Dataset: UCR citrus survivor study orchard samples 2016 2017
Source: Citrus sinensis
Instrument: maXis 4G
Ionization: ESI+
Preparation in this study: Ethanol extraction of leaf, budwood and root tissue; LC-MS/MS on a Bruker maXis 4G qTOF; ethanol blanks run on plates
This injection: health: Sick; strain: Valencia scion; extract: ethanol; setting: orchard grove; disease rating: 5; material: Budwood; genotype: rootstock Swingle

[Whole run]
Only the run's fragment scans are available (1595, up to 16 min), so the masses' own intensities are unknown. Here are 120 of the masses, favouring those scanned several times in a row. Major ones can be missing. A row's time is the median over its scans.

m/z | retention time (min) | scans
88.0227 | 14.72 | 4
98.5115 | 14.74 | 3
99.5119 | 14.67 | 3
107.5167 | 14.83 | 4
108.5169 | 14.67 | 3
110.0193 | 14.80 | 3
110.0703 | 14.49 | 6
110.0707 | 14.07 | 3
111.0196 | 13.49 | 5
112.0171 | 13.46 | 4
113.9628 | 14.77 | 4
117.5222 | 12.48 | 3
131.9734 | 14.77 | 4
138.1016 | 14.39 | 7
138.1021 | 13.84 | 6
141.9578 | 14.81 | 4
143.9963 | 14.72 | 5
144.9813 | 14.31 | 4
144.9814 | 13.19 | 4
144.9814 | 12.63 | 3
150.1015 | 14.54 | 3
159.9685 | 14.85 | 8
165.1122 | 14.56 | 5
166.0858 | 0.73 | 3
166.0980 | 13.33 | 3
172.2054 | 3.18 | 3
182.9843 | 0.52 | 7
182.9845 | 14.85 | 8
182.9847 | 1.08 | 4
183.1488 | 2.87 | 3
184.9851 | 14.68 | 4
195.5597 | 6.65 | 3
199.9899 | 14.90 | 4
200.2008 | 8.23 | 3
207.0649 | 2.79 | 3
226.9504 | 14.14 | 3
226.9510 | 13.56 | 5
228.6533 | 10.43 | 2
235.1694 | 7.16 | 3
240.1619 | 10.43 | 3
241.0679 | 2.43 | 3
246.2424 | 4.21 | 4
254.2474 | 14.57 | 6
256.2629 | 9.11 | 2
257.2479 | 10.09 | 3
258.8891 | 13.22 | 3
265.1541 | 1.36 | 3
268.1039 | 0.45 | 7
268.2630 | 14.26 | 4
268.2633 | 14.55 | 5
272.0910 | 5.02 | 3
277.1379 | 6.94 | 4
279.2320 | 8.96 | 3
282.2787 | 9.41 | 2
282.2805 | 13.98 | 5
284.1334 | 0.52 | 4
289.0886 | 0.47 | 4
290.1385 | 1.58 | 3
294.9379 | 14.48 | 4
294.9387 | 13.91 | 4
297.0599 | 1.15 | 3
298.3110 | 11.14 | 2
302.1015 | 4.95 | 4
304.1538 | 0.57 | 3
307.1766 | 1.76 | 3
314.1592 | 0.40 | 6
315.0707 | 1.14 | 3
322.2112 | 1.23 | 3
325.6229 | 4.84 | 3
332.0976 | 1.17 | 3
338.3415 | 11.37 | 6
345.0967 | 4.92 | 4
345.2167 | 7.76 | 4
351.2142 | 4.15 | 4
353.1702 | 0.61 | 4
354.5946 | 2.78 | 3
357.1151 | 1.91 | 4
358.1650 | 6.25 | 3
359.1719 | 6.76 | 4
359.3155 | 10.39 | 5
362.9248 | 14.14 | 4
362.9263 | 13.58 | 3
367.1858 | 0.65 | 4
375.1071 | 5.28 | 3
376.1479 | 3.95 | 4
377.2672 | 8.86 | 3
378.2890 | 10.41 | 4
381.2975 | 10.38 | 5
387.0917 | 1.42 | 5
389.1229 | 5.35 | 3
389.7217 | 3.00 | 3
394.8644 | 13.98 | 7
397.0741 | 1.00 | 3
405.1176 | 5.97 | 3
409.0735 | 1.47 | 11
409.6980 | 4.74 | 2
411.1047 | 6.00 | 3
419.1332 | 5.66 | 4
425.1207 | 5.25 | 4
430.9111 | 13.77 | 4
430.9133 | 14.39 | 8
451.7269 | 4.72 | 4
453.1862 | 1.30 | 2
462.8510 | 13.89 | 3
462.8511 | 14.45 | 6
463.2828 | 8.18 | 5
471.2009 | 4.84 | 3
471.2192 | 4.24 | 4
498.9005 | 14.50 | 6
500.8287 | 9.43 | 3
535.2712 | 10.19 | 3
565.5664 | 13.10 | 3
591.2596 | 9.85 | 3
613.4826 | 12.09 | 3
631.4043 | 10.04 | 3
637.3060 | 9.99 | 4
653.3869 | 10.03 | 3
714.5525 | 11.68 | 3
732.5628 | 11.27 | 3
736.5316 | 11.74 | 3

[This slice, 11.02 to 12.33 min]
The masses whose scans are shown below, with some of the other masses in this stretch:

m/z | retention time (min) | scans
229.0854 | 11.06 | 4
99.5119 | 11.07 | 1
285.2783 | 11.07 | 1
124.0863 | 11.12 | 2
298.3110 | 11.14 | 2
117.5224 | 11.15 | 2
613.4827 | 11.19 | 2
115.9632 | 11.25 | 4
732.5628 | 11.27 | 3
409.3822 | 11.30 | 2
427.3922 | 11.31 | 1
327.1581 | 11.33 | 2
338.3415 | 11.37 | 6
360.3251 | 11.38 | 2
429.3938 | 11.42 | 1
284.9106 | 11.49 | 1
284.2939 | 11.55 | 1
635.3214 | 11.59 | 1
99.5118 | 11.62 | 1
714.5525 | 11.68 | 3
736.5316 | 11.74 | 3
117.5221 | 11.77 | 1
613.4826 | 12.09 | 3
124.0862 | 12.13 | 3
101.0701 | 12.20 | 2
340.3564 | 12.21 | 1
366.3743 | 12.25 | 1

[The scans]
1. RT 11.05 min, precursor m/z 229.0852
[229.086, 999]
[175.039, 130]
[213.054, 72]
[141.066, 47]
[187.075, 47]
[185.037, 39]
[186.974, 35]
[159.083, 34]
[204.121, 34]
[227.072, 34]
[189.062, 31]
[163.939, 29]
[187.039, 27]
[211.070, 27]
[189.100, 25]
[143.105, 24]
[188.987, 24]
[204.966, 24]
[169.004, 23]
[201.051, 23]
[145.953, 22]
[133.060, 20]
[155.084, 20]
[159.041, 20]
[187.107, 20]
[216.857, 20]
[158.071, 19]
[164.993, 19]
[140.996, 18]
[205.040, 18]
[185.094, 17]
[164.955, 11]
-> Ion C14H13O3+, likely [M+H]+ of C14H12O3; structure open.

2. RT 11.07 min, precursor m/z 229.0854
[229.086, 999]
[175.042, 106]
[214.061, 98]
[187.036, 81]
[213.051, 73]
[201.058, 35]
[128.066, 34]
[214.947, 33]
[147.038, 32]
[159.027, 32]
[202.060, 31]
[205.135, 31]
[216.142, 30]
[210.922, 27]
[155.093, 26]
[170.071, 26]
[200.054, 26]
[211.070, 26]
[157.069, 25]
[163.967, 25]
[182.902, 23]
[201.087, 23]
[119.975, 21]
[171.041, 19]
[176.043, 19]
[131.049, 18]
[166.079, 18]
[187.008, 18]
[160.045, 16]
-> Ion formula probably C14H13O3+.

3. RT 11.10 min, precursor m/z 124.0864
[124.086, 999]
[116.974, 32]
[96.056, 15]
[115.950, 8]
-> Ion formula probably C6H10N3+.

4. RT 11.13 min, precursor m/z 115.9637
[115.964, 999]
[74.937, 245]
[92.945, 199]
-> Reads as inorganic or metal-containing ion. A better scan would help confirm this. Estimated probability 0.78.

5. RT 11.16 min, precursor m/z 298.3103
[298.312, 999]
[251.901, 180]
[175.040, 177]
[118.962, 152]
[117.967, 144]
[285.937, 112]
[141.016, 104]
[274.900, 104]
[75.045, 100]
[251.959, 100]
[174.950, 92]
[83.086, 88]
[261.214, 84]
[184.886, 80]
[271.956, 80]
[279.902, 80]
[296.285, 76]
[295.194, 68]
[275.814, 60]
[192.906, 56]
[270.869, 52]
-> Ion formula probably C19H40NO+. Some main peaks are unassigned, so the spectrum may be mixed.

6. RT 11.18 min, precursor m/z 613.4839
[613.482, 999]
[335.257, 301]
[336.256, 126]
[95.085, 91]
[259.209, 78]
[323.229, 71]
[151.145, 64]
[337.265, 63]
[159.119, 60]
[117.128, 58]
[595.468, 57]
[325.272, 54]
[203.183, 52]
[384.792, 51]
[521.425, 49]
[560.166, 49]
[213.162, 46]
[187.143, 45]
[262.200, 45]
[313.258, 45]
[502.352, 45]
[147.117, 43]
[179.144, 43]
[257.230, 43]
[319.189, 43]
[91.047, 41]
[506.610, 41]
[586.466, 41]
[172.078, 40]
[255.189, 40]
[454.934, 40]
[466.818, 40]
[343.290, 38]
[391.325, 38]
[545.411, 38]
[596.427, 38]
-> The ion is C39H65O5+. A better scan would help confirm this.

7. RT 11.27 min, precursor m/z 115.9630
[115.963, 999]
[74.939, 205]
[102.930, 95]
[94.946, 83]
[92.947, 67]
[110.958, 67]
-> Reads as inorganic or metal-containing ion. A better scan would help confirm this. Estimated probability 0.77.

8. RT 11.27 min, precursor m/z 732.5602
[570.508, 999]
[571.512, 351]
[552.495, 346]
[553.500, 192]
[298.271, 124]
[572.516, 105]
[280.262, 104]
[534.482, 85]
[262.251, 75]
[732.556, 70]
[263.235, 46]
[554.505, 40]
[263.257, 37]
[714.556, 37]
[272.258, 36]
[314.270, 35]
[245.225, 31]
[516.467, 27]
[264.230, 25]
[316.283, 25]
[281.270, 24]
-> Ion C40H78NO10+, likely [M+H]+ of C40H77NO10; structure open. Estimated probability 0.98. Class: Sphingolipids.
Assigned peaks: 732.556 C40H78NO10+ precursor | 570.508 C34H68NO5+ | 553.500 C38H65O2+ | 552.495 C34H66NO4+ | 280.262 C18H34NO+ | 263.235 C18H31O+ | 262.251 C18H32N+

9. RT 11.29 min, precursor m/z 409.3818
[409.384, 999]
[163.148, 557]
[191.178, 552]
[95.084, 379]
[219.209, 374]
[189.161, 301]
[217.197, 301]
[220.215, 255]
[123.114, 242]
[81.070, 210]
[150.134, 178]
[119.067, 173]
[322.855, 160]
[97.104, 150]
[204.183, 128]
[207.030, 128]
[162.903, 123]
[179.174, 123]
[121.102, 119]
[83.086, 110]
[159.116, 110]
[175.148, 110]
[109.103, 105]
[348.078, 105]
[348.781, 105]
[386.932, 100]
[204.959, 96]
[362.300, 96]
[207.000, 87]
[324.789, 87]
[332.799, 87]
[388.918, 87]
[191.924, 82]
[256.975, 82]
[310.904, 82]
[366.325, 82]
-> Ion formula probably C30H49+.

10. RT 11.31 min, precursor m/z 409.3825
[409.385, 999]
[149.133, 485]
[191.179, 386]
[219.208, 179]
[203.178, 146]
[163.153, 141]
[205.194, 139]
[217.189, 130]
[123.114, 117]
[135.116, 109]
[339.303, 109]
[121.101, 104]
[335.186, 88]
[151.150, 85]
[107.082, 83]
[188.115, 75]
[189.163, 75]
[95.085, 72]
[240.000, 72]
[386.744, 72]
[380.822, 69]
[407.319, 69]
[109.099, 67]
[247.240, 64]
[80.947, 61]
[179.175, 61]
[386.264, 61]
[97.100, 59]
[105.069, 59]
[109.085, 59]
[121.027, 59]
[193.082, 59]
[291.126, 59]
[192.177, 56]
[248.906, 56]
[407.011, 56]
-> Ion formula probably C30H49+.

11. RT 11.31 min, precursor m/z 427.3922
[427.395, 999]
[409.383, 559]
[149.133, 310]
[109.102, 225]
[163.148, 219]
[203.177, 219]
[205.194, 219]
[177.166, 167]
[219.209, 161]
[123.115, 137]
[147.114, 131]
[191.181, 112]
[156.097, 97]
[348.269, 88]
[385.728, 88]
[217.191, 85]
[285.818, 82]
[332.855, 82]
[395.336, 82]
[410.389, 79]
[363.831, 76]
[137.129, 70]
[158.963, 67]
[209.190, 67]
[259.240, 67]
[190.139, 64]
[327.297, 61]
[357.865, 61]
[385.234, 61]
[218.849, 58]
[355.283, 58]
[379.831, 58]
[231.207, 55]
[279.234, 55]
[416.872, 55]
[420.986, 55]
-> The ion is C30H51O+.

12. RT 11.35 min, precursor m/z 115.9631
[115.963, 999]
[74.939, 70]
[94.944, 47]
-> Reads as inorganic or metal-containing ion. A better scan would help confirm this. Estimated probability 0.74.

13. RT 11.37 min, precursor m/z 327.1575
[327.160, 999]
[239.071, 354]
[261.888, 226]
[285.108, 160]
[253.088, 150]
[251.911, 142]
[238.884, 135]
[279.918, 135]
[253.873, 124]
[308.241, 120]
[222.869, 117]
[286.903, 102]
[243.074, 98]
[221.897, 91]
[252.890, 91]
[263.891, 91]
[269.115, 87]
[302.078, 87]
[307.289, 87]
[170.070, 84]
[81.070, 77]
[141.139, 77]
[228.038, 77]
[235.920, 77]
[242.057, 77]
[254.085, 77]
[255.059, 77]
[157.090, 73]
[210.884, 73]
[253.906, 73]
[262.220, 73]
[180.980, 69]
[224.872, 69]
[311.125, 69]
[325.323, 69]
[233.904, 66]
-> The ion is C20H23O4+. A better scan would help confirm this.

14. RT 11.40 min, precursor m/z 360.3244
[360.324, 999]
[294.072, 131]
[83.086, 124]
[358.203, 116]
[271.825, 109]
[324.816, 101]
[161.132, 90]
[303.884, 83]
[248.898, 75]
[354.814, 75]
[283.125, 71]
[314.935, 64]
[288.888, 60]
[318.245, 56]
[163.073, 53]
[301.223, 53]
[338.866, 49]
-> Ion formula probably C22H43NNaO+. This ion alone may not settle the call.

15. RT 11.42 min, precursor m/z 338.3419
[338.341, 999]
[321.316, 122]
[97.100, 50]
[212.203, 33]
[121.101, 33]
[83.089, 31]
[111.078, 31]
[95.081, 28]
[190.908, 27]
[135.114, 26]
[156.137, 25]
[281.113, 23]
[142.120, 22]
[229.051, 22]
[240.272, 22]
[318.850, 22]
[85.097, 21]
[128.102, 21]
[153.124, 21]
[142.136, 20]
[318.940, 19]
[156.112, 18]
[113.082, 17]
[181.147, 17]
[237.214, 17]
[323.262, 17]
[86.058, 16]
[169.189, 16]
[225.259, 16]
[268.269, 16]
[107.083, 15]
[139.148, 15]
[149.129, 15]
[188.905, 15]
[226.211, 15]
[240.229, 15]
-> Probably FA 22:1 amide, C22H43NO, as [M+H]+.

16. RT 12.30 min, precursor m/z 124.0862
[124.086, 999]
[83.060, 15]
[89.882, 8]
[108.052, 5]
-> The ion is C6H10N3+. Estimated probability 0.93.
Assigned peaks: 124.086 C6H10N3+ precursor | 83.060 C4H7N2+ loss of C2H3N

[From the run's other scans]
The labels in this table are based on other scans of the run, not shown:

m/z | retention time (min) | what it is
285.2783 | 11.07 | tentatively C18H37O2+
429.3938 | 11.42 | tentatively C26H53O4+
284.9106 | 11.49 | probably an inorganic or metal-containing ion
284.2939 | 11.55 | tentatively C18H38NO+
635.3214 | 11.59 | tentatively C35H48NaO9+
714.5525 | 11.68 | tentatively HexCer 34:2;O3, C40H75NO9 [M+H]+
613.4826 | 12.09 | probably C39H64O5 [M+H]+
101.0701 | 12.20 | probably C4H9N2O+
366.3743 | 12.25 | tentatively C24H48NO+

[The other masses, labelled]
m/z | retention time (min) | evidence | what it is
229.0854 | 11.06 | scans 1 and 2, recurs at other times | probably C14H12O3 [M+H]+ (perhaps background, or a peak's tail)
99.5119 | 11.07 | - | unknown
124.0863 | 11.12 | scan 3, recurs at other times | tentatively C6H10N3+ (perhaps background, or a peak's tail)
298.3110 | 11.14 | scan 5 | tentatively C19H40NO+ (the spectrum may be mixed)
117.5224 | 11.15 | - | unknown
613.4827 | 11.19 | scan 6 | probably C39H65O5+
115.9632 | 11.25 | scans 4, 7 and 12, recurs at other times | probably an inorganic or metal-containing ion (perhaps background, or a peak's tail)
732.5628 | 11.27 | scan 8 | probably C40H77NO10 [M+H]+
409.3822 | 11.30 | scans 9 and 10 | tentatively C30H49+
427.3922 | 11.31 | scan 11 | probably C30H51O+
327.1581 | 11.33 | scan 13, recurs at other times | probably C20H23O4+ (perhaps background, or a peak's tail)
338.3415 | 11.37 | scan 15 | likely FA 22:1 amide, C22H43NO [M+H]+, usually a lab contaminant
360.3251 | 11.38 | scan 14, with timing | probably [M+Na]+ of the molecule that gives 338.3415 (likely FA 22:1 amide), usually a lab contaminant
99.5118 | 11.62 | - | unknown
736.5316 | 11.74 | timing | probably [M+Na]+ of the molecule that gives 714.5525 (tentatively HexCer 34:2;O3)
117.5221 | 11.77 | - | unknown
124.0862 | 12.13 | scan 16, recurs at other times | C6H10N3+ (perhaps background, or a peak's tail)
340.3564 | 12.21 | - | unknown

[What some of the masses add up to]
- At 11.37 min, 2 masses probably come from one molecule, likely FA 22:1 amide (C22H43NO), usually a lab contaminant: 338.3415 [M+H]+ and 360.3251 [M+Na]+.
- At 11.68 min, 2 masses probably come from one molecule, tentatively HexCer 34:2;O3 (C40H75NO9): 714.5525 [M+H]+ and 736.5316 [M+Na]+.